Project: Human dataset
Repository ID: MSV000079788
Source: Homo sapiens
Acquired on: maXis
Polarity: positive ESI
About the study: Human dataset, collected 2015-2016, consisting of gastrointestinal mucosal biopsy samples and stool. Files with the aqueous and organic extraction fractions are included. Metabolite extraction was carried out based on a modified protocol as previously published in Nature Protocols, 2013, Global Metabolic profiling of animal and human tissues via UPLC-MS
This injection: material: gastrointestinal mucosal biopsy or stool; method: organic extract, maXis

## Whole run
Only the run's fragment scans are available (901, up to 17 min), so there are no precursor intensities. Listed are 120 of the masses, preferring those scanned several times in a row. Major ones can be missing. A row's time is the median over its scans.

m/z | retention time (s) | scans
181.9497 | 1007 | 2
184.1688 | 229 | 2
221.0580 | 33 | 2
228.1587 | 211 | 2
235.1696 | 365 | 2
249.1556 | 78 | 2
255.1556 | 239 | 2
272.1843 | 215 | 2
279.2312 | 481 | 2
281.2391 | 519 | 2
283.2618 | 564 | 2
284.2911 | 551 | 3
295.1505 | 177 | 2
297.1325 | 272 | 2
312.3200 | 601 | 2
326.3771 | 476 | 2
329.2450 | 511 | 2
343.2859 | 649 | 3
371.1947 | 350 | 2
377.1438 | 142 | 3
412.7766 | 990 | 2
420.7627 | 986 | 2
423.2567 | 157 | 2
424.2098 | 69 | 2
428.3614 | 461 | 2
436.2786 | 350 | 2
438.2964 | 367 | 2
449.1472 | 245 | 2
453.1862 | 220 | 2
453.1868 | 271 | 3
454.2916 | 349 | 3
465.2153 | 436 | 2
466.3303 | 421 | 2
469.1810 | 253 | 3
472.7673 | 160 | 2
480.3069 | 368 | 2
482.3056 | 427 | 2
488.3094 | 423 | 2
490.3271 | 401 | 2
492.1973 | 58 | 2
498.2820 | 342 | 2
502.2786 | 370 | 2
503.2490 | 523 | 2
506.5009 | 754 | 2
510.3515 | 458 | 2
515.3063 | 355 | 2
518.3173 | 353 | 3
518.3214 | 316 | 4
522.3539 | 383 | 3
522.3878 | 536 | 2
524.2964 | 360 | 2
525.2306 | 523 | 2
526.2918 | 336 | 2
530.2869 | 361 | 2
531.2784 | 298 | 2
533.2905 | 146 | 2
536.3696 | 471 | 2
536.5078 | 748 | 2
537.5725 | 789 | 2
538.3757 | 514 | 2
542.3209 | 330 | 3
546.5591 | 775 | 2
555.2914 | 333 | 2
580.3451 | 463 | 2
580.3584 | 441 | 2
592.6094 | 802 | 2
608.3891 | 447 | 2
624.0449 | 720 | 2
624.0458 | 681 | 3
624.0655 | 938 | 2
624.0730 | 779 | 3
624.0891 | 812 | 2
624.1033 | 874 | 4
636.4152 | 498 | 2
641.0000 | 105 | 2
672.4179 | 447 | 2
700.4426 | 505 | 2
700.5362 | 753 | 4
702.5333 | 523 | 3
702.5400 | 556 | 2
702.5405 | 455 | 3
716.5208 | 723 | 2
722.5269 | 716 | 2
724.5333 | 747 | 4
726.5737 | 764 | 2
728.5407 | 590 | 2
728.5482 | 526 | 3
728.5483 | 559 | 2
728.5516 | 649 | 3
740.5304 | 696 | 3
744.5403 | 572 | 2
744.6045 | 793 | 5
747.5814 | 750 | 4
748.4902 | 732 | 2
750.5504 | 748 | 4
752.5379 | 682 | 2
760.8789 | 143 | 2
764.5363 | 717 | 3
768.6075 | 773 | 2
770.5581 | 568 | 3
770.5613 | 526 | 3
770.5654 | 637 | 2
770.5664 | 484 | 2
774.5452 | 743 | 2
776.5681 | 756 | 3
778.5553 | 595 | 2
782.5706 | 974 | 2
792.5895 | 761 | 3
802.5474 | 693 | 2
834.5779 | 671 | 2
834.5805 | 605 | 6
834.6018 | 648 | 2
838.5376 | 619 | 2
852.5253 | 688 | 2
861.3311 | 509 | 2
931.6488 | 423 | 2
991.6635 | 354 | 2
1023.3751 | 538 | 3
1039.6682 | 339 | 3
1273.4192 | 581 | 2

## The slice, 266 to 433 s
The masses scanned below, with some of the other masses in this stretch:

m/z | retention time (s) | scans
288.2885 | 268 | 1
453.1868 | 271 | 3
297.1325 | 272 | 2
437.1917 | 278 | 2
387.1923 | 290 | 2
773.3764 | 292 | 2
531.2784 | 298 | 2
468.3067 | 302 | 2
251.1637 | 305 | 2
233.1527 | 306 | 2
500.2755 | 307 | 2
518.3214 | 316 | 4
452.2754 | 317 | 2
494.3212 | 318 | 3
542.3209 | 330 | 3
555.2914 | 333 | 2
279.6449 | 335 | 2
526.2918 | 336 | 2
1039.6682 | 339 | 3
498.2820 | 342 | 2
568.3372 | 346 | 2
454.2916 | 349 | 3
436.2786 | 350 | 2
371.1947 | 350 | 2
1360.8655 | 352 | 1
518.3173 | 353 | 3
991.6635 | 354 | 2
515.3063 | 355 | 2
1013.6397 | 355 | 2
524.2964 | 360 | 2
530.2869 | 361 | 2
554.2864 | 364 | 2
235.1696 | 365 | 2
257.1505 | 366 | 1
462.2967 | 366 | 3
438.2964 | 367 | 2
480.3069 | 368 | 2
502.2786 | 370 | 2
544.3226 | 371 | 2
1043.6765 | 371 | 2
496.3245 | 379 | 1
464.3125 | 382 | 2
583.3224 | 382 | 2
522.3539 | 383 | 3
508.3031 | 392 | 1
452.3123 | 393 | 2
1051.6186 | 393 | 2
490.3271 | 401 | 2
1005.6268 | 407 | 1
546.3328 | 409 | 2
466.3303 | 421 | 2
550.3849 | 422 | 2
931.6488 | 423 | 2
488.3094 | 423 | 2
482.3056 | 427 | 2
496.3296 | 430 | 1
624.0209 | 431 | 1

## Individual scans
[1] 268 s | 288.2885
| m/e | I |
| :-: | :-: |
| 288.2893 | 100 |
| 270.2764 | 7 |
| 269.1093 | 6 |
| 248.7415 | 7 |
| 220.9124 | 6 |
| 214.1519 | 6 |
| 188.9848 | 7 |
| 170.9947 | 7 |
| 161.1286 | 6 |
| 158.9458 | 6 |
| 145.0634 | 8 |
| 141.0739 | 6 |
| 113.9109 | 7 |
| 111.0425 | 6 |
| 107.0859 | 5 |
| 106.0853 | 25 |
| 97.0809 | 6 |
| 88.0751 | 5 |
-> Tentative composition C17H38NO2+.

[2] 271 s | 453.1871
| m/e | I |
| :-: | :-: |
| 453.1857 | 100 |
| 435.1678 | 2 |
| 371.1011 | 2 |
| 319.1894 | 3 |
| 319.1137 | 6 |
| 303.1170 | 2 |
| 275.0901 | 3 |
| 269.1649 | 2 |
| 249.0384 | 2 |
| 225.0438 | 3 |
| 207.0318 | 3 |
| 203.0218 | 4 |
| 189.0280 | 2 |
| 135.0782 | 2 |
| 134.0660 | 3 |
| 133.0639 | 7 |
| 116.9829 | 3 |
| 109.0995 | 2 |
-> [M+Na]+ of C24H30O7; a weak lead is C=CCc1cc(OC)c(OC(C)C(OC(C)=O)c2ccc(OC)c(OC)c2)c(OC)c1 or something close to it. A better scan would help confirm this. Estimated probability 0.54.
Ranked candidates for C24H30O7 [M+Na]+:
- C=CCc1cc(OC)c(OC(C)C(OC(C)=O)c2ccc(OC)c(OC)c2)c(OC)c1: 0.16
- C=CCc1ccc(OC)c(OC(C)C(OC(C)=O)c2ccc(OC)c(OC)c2)c1OC: 0.05
- CC=Cc1cc(OC)c(OC(C)C(OC(C)=O)c2ccc(OC)c(OC)c2)c(OC)c1 (in silico): 0.04
- not listed: 0.75
Annotated peaks:
- 453.1857 precursor
- 303.1170 C15H20NaO5+
- 249.0384 C12H9O6+
- 133.0639 C9H9O+
- 116.9829 C3HO5+

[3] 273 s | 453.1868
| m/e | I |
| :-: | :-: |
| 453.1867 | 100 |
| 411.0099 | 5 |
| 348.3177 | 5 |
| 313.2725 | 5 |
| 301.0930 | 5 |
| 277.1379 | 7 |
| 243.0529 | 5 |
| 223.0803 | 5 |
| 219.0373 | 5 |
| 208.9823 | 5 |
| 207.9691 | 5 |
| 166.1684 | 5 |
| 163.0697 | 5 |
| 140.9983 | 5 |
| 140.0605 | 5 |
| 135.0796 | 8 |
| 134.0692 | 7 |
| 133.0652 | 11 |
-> Tentative composition C24H30NaO7+. A better scan would help confirm this.

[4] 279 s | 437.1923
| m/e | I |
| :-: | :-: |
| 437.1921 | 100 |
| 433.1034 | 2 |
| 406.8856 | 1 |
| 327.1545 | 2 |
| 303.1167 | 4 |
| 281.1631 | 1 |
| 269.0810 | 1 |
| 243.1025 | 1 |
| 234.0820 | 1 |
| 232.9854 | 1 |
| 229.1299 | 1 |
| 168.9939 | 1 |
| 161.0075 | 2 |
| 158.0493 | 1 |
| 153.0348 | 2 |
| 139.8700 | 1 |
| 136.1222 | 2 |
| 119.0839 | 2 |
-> Tentative composition C24H30NaO6+. A better scan would help confirm this.

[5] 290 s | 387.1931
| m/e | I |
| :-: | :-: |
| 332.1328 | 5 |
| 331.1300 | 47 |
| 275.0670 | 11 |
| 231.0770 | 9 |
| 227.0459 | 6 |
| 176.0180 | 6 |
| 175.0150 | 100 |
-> Tentative composition C19H32O6P+. Estimated probability 0.66.
Annotated peaks:
- 331.1300 C15H24O6P+
- 275.0670 C11H16O6P+
- 231.0770 C10H16O4P+
- 227.0459 C10H12O4P+

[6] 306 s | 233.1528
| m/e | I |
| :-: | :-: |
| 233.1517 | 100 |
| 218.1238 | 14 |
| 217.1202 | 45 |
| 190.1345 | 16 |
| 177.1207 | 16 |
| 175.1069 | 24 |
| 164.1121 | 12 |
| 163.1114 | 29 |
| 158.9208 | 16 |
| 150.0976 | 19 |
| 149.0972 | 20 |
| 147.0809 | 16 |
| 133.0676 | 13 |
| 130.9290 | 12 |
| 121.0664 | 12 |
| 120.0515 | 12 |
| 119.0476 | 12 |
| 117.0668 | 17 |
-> Tentative composition C15H21O2+.

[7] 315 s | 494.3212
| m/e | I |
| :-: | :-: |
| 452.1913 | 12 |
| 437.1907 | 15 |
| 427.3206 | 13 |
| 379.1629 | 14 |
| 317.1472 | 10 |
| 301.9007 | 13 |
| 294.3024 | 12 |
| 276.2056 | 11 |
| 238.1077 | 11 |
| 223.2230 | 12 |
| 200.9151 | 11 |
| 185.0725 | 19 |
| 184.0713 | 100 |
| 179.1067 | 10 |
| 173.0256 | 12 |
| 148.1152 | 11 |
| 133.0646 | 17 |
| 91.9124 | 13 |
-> Tentative composition C24H49NO7P+.

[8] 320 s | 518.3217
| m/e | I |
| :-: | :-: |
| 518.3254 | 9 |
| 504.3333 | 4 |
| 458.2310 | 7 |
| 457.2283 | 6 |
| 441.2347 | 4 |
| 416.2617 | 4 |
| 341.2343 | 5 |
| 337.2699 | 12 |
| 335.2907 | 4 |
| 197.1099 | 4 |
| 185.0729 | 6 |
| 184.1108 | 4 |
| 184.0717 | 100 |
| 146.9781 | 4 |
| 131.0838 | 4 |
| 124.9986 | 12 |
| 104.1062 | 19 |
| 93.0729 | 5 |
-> C26H49NO7P+; most likely C26H48NO7P as [M+H]+. No structure assigned. Estimated probability 0.95. Likely class: Glycerophospholipids.
Annotated peaks:
- 337.2699 C21H37O3+
- 184.1108 C13H14N+
- 124.9986 C2H6O4P+
- 104.1062 C5H14NO+

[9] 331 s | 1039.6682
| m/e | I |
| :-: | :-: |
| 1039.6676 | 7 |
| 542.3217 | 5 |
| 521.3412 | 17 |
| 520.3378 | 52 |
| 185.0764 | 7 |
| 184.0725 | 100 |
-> Tentative composition C52H101N2O14P2+. Estimated probability 0.78. Likely class: Glycerophospholipids.

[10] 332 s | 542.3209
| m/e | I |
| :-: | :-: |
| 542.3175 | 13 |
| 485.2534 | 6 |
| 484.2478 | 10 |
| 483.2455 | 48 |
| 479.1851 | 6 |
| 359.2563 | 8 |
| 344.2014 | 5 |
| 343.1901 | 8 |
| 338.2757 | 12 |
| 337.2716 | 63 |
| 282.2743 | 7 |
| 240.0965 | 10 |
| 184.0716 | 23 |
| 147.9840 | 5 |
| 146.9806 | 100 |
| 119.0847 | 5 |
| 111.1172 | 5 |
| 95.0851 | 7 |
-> C26H50NNaO7P+; most likely C26H50NO7P as [M+Na]+. No structure assigned. Estimated probability 0.94. Likely class: Glycerophospholipids.
Annotated peaks:
- 542.3175 precursor
- 483.2455 C23H41NaO7P+
- 146.9806 C2H5NaO4P+
- 119.0847 C9H11+
- 111.1172 C8H15+
- 95.0851 C7H11+

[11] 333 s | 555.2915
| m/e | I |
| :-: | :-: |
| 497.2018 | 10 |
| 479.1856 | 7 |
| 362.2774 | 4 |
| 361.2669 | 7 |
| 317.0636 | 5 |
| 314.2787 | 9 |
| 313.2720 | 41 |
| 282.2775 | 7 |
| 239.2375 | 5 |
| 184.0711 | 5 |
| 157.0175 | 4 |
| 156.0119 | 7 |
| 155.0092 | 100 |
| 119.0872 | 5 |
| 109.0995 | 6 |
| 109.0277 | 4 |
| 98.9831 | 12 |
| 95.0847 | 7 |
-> Tentatively the lipid LPI 16:0 (C25H49O12P, [M+H-H2O]+). Estimated probability 0.51.
Annotated peaks:
- 317.0636 C9H18O10P+
- 313.2720 C19H37O3+
- 239.2375 C16H31O+
- 155.0092 C3H8O5P+
- 109.0995 C8H13+
- 109.0277 C6H5O2+
- 98.9831 H4O4P+
- 95.0847 C7H11+

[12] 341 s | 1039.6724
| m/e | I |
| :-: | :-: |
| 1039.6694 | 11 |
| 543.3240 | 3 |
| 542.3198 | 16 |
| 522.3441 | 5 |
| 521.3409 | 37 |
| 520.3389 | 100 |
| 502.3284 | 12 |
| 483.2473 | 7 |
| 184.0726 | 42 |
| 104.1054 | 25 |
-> Tentative composition C52H101N2O14P2+. Some main peaks are unassigned, so the spectrum may be mixed.

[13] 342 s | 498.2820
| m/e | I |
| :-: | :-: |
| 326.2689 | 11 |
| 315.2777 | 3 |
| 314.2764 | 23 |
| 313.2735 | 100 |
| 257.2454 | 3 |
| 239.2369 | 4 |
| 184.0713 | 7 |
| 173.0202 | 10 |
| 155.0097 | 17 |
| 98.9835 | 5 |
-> Probably LPS 16:0, C22H44NO9P, as [M+H]+. Estimated probability 0.76.
Annotated peaks:
- 326.2689 C19H36NO3+
- 313.2735 C19H37O3+
- 173.0202 C3H10O6P+
- 155.0097 C3H8O5P+
- 98.9835 H4O4P+

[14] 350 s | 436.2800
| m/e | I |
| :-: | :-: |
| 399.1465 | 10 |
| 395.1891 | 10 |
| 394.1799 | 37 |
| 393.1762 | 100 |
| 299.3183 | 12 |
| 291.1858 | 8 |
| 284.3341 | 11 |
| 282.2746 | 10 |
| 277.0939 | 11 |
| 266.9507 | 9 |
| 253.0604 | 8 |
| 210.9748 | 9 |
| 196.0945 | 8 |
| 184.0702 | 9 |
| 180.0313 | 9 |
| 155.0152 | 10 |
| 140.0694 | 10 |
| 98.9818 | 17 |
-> Tentative composition C21H43NO6P+. This ion alone may not settle the call. Some main peaks are unassigned, so the spectrum may be mixed.

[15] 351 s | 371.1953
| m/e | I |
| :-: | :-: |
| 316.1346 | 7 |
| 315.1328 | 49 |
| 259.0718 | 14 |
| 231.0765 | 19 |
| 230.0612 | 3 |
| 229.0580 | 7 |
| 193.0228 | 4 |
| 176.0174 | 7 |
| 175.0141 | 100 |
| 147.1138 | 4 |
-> Tentative composition C19H32O5P+. A better scan would help confirm this. Estimated probability 0.73.
Annotated peaks:
- 315.1328 C15H24O5P+
- 259.0718 C11H16O5P+
- 231.0765 C10H16O4P+
- 193.0228 C6H10O5P+
- 175.0141 C6H8O4P+

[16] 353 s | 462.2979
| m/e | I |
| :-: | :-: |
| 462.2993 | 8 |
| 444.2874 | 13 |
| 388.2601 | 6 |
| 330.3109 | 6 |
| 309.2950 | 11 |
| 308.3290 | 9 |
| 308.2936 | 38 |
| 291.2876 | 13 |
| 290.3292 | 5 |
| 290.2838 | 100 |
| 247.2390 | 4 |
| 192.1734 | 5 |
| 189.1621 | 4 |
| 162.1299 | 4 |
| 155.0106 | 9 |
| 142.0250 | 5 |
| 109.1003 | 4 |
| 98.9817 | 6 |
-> Probably LPE O-18:3, C23H44NO6P, as [M+H]+. Estimated probability 0.85.
Annotated peaks:
- 462.2993 precursor
- 444.2874 C23H43NO5P+
- 388.2601 C20H39NO4P+
- 308.3290 C21H42N+
- 308.2936 C20H38NO+
- 290.2838 C20H36N+
- 247.2390 C18H31+
- 192.1734 C13H22N+
- 189.1621 C14H21+
- 142.0250 C2H9NO4P+
- 109.1003 C8H13+

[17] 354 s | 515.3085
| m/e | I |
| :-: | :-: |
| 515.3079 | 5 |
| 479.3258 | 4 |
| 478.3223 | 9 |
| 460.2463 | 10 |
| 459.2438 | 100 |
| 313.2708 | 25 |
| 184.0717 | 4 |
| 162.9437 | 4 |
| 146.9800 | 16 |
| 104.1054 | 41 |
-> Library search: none. Formula: undetermined. Losses from the precursor: C4H8 to 459.2438. Fragments with one fitting formula: 104.1054 C5H14NO+. Often a marker: 104.1054 (choline); isomers are possible.

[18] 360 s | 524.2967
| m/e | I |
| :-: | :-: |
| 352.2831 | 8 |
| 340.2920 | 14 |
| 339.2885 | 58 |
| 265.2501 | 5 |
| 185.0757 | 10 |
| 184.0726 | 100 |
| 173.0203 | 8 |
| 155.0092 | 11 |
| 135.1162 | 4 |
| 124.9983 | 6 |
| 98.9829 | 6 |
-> Tentatively the lipid LPS 18:1 (C24H46NO9P, [M+H]+). Estimated probability 0.63.
Annotated peaks:
- 352.2831 C21H38NO3+
- 339.2885 C21H39O3+
- 265.2501 C18H33O+
- 173.0203 C3H10O6P+
- 155.0092 C3H8O5P+
- 135.1162 C10H15+
- 124.9983 C2H6O4P+
- 98.9829 H4O4P+

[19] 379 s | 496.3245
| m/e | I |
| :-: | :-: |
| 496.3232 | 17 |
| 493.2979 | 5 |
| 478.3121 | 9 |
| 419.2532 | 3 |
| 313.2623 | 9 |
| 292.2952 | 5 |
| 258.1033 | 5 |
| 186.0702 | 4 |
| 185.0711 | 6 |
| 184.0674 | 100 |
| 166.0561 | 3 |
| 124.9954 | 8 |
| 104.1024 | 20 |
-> Tentative composition C27H46NO7+. This spectrum alone may not be enough to confirm it. Some main peaks are unassigned, so the spectrum may be mixed.

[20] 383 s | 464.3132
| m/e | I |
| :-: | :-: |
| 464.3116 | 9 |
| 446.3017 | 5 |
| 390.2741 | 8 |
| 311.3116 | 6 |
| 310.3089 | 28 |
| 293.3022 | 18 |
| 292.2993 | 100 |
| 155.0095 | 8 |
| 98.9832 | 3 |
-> Composition C23H47NO6P+; not identified further. Estimated probability 0.97. Likely class: Glycerophospholipids. A better scan would help confirm this.
Annotated peaks:
- 464.3116 precursor
- 446.3017 C23H45NO5P+
- 390.2741 C20H41NO4P+
- 310.3089 C20H40NO+
- 292.2993 C20H38N+
- 155.0095 C3H8O5P+

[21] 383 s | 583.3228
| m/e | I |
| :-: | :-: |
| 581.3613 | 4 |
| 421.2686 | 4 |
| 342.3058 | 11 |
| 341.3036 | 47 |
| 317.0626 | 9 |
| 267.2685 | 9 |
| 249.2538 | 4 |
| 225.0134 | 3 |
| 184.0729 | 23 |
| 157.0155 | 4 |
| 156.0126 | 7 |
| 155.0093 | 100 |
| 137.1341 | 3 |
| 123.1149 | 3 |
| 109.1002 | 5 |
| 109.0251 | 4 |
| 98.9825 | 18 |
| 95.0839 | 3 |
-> Probably LPI 18:0, C27H53O12P, as [M+H-H2O]+. Estimated probability 0.75.
Annotated peaks:
- 341.3036 C21H41O3+
- 267.2685 C18H35O+
- 155.0093 C3H8O5P+
- 109.1002 C8H13+
- 98.9825 H4O4P+

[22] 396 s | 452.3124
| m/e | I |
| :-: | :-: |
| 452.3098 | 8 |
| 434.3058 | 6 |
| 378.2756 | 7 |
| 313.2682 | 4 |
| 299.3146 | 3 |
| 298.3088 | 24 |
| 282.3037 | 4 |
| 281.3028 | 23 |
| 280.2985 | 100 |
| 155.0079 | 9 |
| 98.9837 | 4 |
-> Tentatively the lipid LPE O-17:1 (C22H46NO6P, [M+H]+). Estimated probability 0.61.
Annotated peaks:
- 452.3098 precursor
- 378.2756 C19H41NO4P+
- 298.3088 C19H40NO+
- 280.2985 C19H38N+
- 155.0079 C3H8O5P+
- 98.9837 H4O4P+

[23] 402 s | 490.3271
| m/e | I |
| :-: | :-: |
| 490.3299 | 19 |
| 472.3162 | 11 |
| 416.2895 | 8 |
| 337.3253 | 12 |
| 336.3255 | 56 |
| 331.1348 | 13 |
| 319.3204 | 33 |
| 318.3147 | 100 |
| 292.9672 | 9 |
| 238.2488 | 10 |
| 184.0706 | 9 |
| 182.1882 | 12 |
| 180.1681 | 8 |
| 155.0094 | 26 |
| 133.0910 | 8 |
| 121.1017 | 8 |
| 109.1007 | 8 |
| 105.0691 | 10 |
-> Tentatively the lipid LPE O-20:3 (C25H48NO6P, [M+H]+). Estimated probability 0.61.
Annotated peaks:
- 490.3299 precursor
- 472.3162 C25H47NO5P+
- 416.2895 C22H43NO4P+
- 336.3255 C22H42NO+
- 318.3147 C22H40N+
- 182.1882 C12H24N+
- 155.0094 C3H8O5P+
- 121.1017 C9H13+
- 109.1007 C8H13+
- 105.0691 C8H9+

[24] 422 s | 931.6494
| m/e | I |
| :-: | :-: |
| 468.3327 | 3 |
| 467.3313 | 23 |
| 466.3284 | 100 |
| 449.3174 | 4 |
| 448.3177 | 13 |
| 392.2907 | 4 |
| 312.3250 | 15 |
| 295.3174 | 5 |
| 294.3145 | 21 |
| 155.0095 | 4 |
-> Tentative composition C46H97N2O12P2+. Estimated probability 0.80.
Annotated peaks:
- 312.3250 C20H42NO+
- 294.3145 C20H40N+

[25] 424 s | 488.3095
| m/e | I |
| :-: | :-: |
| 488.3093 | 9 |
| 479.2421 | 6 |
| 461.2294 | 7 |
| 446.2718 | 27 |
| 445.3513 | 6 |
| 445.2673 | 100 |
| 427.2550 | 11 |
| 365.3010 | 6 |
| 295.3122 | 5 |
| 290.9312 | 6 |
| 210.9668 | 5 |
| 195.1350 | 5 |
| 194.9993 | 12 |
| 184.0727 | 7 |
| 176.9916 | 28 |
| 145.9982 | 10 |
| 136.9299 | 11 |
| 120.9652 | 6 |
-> Tentatively the lipid LPE O-18:1 (C23H48NO6P, [M+Na]+). Estimated probability 0.56.
Annotated peaks:
- 488.3093 precursor
- 445.2673 C21H43NaO6P+
- 427.2550 C21H41NaO5P+
- 365.3010 C21H42NaO3+
- 176.9916 C3H7NaO5P+

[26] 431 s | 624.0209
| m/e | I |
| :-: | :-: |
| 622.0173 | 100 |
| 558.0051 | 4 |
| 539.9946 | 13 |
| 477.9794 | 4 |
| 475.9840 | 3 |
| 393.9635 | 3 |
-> Reads as inorganic or metal-containing ion. Estimated probability 0.80.

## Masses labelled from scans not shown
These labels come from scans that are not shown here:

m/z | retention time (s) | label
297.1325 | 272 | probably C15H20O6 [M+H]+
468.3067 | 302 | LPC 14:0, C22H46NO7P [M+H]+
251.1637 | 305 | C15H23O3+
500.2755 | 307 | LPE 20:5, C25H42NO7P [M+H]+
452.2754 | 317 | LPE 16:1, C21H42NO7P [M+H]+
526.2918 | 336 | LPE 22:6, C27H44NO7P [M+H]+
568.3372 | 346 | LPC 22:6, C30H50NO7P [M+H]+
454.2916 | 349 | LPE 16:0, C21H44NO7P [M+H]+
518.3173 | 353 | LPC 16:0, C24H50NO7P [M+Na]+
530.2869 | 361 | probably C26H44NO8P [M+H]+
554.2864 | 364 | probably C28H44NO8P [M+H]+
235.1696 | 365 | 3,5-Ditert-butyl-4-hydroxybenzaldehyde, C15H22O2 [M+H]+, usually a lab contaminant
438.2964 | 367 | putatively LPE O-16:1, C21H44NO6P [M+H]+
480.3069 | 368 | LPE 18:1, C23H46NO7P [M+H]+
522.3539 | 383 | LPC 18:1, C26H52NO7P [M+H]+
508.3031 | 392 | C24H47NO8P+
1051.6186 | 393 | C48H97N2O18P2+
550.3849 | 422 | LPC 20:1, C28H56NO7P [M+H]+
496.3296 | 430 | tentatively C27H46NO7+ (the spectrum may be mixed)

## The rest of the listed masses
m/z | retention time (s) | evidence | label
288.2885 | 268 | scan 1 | tentatively C17H38NO2+
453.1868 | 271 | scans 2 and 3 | tentatively C=CCc1cc(OC)c(OC(C)C(OC(C)=O)c2ccc(OC)c(OC)c2)c(OC)c1 or an isomer, C24H30O7 [M+Na]+
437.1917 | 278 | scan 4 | tentatively C24H30NaO6+
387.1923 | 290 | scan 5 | tentatively C19H32O6P+
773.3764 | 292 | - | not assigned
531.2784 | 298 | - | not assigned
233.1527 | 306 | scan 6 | tentatively C15H21O2+
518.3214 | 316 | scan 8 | probably C26H48NO7P [M+H]+
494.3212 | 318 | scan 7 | tentatively C24H49NO7P+
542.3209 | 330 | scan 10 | probably C26H50NO7P [M+Na]+
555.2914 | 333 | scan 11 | tentatively LPI 16:0, C25H49O12P [M+H-H2O]+
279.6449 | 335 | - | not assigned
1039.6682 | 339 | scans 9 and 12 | tentatively C52H101N2O14P2+
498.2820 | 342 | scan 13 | likely LPS 16:0, C22H44NO9P [M+H]+
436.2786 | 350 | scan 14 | tentatively C21H43NO6P+ (the spectrum may be mixed)
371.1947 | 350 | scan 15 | tentatively C19H32O5P+
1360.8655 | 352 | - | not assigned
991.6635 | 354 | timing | probably [2M+H]+ of the molecule that gives 518.3173 (LPC 16:0)
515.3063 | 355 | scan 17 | not assigned
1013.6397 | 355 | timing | probably [2M+Na]+ of the molecule that gives 518.3173 (LPC 16:0)
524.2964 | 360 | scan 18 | tentatively LPS 18:1, C24H46NO9P [M+H]+
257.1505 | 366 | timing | probably [M+Na]+ of the molecule that gives 235.1696 (3,5-Ditert-butyl-4-hydroxybenzaldehyde), usually a lab contaminant
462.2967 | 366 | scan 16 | likely LPE O-18:3, C23H44NO6P [M+H]+
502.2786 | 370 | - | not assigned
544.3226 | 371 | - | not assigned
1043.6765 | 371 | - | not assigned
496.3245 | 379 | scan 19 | tentatively C27H46NO7+ (the spectrum may be mixed)
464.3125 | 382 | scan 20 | probably C23H47NO6P+
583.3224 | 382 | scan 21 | likely LPI 18:0, C27H53O12P [M+H-H2O]+
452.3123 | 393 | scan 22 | tentatively LPE O-17:1, C22H46NO6P [M+H]+
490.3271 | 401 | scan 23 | tentatively LPE O-20:3, C25H48NO6P [M+H]+
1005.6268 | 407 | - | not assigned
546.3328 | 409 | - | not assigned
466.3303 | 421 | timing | probably [M+H]+ of the molecule that gives 488.3094 (tentatively LPE O-18:1)
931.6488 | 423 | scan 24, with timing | probably [2M+H]+ of the molecule that gives 488.3094 (tentatively LPE O-18:1)
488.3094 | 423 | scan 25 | tentatively LPE O-18:1, C23H48NO6P [M+Na]+
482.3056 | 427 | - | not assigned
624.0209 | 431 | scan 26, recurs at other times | probably an inorganic or metal-containing ion (perhaps background, or a peak's tail)

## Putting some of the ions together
- At 353 s, 3 masses probably come from one molecule, LPC 16:0 (C24H50NO7P): 518.3173 [M+Na]+, 991.6635 [2M+H]+ and 1013.6397 [2M+Na]+.
- At 365 s, 2 masses probably come from one molecule, 3,5-Ditert-butyl-4-hydroxybenzaldehyde (C15H22O2), usually a lab contaminant: 235.1696 [M+H]+ and 257.1505 [M+Na]+.
- At 423 s, 3 masses probably come from one molecule, tentatively LPE O-18:1 (C23H48NO6P): 488.3094 [M+Na]+, 466.3303 [M+H]+ and 931.6488 [2M+H]+.